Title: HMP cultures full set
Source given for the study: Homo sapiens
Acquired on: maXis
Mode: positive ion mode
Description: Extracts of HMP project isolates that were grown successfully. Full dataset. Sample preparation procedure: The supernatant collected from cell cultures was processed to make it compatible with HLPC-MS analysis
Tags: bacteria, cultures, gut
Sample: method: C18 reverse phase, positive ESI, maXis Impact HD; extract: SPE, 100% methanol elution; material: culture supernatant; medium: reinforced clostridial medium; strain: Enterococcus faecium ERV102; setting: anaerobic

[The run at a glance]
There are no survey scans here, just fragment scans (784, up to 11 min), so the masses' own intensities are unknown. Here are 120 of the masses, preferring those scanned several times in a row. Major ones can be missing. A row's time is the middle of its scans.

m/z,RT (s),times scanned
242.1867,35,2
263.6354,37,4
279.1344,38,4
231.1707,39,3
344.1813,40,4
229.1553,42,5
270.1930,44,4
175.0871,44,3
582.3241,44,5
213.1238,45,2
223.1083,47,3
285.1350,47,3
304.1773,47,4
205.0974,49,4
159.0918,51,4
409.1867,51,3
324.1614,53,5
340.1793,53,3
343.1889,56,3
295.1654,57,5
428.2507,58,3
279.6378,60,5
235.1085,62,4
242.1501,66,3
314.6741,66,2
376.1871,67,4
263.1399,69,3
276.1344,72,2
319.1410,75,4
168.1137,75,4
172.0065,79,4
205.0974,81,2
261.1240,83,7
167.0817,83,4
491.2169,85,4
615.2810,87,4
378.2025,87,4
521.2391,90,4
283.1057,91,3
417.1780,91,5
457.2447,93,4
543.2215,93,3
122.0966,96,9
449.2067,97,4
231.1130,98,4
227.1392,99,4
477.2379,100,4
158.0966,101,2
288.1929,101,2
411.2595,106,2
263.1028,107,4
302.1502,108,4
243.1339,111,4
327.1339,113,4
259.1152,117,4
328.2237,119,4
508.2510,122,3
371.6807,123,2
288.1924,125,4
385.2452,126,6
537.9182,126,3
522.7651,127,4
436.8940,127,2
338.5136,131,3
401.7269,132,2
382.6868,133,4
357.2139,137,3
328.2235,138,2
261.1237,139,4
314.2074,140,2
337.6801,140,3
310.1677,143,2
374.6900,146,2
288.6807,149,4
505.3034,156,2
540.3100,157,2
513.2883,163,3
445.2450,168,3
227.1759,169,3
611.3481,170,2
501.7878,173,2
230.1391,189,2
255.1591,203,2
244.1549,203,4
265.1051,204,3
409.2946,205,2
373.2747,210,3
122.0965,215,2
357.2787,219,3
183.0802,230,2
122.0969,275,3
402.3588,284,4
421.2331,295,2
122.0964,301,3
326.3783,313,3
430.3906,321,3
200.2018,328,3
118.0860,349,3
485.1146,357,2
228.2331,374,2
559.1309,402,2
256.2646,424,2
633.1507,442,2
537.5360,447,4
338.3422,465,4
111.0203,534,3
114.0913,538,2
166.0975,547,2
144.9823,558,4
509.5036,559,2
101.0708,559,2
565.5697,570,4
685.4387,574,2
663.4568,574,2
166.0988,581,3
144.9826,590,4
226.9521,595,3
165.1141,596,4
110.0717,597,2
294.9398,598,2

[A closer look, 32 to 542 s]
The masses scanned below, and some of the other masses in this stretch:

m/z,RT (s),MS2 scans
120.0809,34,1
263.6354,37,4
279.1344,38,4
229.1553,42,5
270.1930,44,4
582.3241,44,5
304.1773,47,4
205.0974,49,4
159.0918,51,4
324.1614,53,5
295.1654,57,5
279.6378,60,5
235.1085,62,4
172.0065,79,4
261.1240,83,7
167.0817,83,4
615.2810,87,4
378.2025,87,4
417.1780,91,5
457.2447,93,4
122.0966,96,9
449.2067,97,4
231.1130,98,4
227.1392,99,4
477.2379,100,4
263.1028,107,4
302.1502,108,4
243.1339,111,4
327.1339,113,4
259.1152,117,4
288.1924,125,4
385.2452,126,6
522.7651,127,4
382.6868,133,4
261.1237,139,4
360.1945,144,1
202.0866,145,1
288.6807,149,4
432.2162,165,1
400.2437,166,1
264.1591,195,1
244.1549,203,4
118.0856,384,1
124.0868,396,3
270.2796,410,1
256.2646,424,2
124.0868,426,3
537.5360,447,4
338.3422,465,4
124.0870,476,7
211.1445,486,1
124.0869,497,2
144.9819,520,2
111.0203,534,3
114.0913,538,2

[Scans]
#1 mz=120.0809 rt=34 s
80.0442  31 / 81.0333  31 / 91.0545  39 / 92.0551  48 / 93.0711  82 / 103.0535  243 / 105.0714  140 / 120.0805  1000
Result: The ion is C8H10N+.
Peak formulas, by exact mass: 91.0545 = C7H7+ | 93.0711 = C7H9+ | 103.0535 = C8H7+ | 120.0805 = C8H10N+ (precursor)

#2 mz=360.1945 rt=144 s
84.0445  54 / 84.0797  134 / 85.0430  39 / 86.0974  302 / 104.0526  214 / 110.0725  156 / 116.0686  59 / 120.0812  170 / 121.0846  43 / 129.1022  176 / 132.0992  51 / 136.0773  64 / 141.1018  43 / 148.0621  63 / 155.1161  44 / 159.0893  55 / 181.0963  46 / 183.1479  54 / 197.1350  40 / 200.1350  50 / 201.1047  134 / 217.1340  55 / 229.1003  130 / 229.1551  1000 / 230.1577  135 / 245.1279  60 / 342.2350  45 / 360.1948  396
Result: Ion C16H30N3O4S+, likely [M+H]+ of C16H29N3O4S; structure open.
Chance of each structure for C16H29N3O4S [M+H]+: Met-Pro-Ile, CCC(C)C(NC(=O)C1CCCN1C(=O)C(N)CCSC)C(=O)O 0.22 | Met-Pro-Leu, CSCCC(N)C(=O)N1CCCC1C(=O)NC(CC(C)C)C(=O)O 0.05 | none of these 0.73
Peak formulas, by exact mass: 84.0445 = C4H6NO+ | 84.0797 = C5H10N+ | 86.0974 = C5H12N+ | 104.0526 = C4H10NS+ | 120.0812 = C8H10N+ | 129.1022 = C6H13N2O+ | 141.1018 = C7H13N2O+ | 181.0963 = C9H13N2O2+ | 183.1479 = C10H19N2O+ | 197.1350 = C12H21S+ | 201.1047 = C9H17N2OS+ | 217.1340 = C13H17N2O+ | 229.1003 = C10H17N2O2S+ | 229.1551 = C11H21N2O3+ | 245.1279 = C14H17N2O2+ | 360.1948 = C16H30N3O4S+ (precursor)

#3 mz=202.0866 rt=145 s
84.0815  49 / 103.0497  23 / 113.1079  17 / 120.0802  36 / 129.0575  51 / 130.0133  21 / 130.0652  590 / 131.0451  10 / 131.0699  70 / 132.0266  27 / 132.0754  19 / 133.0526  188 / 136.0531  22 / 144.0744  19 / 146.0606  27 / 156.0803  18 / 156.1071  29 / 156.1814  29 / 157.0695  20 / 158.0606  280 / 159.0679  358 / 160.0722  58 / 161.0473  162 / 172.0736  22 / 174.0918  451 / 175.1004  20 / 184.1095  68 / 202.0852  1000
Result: The ion is C12H12NO2+.
Peak formulas, by exact mass: 120.0802 = C8H10N+ | 130.0652 = C9H8N+ | 133.0526 = C8H7NO+• | 146.0606 = C9H8NO+ | 158.0606 = C10H8NO+ | 159.0679 = C10H9NO+• | 161.0473 = C9H7NO2+• | 174.0918 = C11H12NO+ | 202.0852 = C12H12NO2+ (precursor)

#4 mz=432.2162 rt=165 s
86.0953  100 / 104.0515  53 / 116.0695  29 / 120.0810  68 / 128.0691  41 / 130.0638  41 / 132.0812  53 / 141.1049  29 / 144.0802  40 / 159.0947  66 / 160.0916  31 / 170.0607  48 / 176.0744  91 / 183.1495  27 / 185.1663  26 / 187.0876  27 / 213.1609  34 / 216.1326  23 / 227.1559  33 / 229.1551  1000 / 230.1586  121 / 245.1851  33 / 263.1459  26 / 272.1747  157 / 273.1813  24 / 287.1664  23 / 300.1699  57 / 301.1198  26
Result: Ion C19H34N3O6S+, likely [M+H]+ of C19H33N3O6S; structure open.
Peak formulas, by exact mass: 86.0953 = C5H12N+ | 120.0810 = C8H10N+ | 132.0812 = C9H10N+ | 159.0947 = C7H15N2S+ | 176.0744 = C7H14NO2S+ | 229.1551 = C11H21N2O3+ | 272.1747 = C16H22N3O+ | 300.1699 = C17H22N3O2+

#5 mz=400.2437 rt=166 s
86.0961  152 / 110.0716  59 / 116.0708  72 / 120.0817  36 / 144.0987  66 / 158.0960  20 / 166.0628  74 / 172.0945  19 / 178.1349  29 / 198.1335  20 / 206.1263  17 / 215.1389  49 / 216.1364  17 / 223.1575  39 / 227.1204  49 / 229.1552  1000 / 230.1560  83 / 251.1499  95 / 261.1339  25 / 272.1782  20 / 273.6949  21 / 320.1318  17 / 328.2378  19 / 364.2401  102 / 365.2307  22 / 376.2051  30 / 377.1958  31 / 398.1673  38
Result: Ion C19H34N3O6+, likely [M+H]+ of C19H33N3O6; structure open.
Chance of each structure for C19H33N3O6 [M+H]+: CCC(C)C(NC(=O)C1CCCN1C(=O)C(NC(=O)C(C)O)C(C)C)C(=O)O (in silico) 0.11 | COC(=O)C(NC(=O)C1CCCN1C(=O)C(NC(=O)C(C)O)C(C)C)C(C)C (in silico) 0.04 | none of these 0.85
Peak formulas, by exact mass: 86.0961 = C5H12N+ | 110.0716 = C5H8N3+ | 116.0708 = C5H10NO2+ | 215.1389 = C10H19N2O3+ | 229.1552 = C11H21N2O3+ | 251.1499 = C11H23O6+

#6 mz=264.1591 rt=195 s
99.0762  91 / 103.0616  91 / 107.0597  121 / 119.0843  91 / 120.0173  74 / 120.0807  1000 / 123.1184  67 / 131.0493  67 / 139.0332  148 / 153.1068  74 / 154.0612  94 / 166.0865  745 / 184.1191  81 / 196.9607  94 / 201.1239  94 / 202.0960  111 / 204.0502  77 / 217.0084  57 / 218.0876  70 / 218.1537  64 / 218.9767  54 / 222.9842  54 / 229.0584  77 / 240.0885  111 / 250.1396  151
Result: Ion C15H22NO3+, likely [M+H]+ of C15H21NO3; structure open. Likely class: Carboxylic acids and derivatives.
Chance of each structure for C15H21NO3 [M+H]+: 2-(4-methylpentanoylamino)-3-phenylpropanoic acid, CC(C)CCC(=O)NC(Cc1ccccc1)C(=O)O 0.38 | Phe-C6:0, CCCCCC(=O)NC(Cc1ccccc1)C(=O)O 0.20 | none of these 0.42
Peak formulas, by exact mass: 119.0843 = C9H11+ | 120.0807 = C8H10N+ | 131.0493 = C9H7O+ | 166.0865 = C9H12NO2+ | 218.1537 = C14H20NO+

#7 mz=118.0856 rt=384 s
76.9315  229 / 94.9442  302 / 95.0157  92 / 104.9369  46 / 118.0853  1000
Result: Tentative composition C5H12NO2+.

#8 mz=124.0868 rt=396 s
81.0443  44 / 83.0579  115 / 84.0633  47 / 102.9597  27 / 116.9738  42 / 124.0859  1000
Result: The ion is C6H10N3+.

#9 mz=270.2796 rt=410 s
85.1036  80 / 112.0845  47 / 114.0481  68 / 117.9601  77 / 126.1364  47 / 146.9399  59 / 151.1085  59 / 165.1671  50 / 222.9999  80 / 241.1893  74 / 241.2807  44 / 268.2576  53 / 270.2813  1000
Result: Tentative composition C17H36NO+. This scan alone may not settle the call.

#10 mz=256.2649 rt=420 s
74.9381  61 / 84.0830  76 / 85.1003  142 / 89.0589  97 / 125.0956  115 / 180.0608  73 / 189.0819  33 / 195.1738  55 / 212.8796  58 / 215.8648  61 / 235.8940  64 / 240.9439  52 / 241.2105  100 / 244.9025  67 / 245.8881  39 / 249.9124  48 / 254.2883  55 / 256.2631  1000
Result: Tentative composition C16H34NO+. This scan alone may not settle the call.

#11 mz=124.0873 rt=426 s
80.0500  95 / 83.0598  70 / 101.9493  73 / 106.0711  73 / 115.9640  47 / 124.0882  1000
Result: The ion is C6H10N3+.

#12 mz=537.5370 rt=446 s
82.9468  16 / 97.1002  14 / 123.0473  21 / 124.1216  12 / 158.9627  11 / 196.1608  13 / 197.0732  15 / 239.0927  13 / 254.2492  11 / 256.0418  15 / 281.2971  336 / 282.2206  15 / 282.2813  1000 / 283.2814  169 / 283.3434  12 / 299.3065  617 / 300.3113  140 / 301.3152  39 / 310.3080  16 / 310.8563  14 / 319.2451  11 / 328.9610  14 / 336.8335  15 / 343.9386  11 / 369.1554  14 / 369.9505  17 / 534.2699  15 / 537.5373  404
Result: [M+H]+ of C34H68N2O2; a weak lead is N-[2-(hexadecanoylamino)ethyl]hexadecanamide, CCCCCCCCCCCCCCCC(=O)NCCNC(=O)CCCCCCCCCCCCCCC or something close to it.
Peak formulas, by exact mass: 281.2971 = C18H37N2+ | 282.2813 = C18H36NO+ | 299.3065 = C18H39N2O+ | 537.5373 = C34H69N2O2+ (precursor)

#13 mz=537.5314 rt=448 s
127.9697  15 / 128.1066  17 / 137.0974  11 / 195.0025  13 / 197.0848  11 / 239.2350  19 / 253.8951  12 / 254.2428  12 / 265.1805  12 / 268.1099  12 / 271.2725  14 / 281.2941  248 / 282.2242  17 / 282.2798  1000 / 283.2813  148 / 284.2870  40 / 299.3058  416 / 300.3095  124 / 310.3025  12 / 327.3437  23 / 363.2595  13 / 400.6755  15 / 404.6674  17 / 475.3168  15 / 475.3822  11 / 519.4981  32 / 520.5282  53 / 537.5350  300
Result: [M+H]+ of C34H68N2O2; a weak lead is N-[2-(hexadecanoylamino)ethyl]hexadecanamide, CCCCCCCCCCCCCCCC(=O)NCCNC(=O)CCCCCCCCCCCCCCC or something close to it.
Peak formulas, by exact mass: 281.2941 = C18H37N2+ | 282.2798 = C18H36NO+ | 299.3058 = C18H39N2O+ | 537.5350 = C34H69N2O2+ (precursor)

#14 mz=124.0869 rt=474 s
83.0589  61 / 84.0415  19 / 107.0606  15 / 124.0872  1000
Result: Tentative composition C6H10N3+. This scan alone may not settle the call.

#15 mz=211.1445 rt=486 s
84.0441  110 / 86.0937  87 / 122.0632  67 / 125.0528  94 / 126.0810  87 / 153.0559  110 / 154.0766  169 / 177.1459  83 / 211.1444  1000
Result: Tentative composition C11H19N2O2+.

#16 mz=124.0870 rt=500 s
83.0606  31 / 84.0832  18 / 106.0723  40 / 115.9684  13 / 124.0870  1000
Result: The ion is C6H10N3+.

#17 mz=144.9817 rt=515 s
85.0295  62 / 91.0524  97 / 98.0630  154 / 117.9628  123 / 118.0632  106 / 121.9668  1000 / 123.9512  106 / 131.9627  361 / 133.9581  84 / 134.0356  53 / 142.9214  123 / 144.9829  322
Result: Tentative composition C2H7ClO3P+. This scan alone may not settle the call. Much of the strong signal is not assigned to this ion.

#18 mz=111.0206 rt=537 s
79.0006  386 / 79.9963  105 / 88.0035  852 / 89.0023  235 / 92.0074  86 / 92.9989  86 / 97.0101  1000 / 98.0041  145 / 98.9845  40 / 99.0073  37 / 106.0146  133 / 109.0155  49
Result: Tentative composition C2H8O3P+. This scan alone may not settle the call. Much of the strong signal is not assigned to this ion.

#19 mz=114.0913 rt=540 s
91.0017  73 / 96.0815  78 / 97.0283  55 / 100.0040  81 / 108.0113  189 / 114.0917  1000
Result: Ion C6H12NO+, likely [M+H]+ of C6H11NO; structure open.

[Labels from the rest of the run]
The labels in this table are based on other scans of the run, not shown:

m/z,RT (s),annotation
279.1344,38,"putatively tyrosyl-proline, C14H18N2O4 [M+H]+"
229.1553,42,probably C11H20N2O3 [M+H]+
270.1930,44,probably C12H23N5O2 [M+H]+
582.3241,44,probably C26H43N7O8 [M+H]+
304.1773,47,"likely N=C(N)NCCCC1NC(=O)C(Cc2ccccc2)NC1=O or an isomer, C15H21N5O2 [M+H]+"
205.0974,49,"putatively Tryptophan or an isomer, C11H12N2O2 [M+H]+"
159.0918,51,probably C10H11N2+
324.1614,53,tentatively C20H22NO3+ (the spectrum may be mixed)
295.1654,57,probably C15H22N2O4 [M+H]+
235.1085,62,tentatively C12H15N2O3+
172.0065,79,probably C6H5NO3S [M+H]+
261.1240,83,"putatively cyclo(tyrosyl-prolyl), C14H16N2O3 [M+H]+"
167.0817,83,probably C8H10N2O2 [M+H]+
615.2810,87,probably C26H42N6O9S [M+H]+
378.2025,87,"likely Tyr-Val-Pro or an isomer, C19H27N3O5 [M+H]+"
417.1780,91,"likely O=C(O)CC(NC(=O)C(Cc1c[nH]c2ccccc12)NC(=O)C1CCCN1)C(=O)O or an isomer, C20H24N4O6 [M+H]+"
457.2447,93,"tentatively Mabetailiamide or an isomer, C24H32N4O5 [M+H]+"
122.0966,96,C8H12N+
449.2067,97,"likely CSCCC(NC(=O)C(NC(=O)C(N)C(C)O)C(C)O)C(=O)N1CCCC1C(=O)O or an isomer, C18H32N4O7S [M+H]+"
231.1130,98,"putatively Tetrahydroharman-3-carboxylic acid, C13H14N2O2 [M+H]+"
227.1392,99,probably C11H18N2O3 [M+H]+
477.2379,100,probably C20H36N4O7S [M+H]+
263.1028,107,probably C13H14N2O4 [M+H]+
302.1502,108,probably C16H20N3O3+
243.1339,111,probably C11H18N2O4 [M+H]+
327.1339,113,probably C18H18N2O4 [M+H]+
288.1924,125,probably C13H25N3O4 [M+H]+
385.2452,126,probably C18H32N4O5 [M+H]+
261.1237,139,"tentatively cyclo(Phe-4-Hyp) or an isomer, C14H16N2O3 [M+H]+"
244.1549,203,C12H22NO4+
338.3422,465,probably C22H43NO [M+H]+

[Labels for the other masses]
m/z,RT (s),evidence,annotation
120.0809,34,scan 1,C8H10N+
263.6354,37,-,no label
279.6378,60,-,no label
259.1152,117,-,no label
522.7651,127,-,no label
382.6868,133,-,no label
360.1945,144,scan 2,probably C16H29N3O4S [M+H]+
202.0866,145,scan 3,C12H12NO2+
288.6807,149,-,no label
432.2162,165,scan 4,probably C19H33N3O6S [M+H]+
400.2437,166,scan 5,probably C19H33N3O6 [M+H]+
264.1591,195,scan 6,probably C15H21NO3 [M+H]+
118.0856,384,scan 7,tentatively C5H12NO2+
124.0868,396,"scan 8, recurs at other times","probably C6H10N3+ (perhaps background, or a peak's tail)"
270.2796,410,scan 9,tentatively C17H36NO+
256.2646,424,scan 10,tentatively C16H34NO+
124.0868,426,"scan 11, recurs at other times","probably C6H10N3+ (perhaps background, or a peak's tail)"
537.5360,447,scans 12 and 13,"tentatively N-[2-(hexadecanoylamino)ethyl]hexadecanamide or an isomer, C34H68N2O2 [M+H]+, usually a lab contaminant"
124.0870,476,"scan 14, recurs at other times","tentatively C6H10N3+ (perhaps background, or a peak's tail)"
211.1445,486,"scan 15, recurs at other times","tentatively C11H19N2O2+ (perhaps background, or a peak's tail)"
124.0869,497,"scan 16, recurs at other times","probably C6H10N3+ (perhaps background, or a peak's tail)"
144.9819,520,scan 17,tentatively C2H7ClO3P+ (the spectrum may be mixed)
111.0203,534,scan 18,tentatively C2H8O3P+ (the spectrum may be mixed)
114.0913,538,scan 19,probably C6H11NO [M+H]+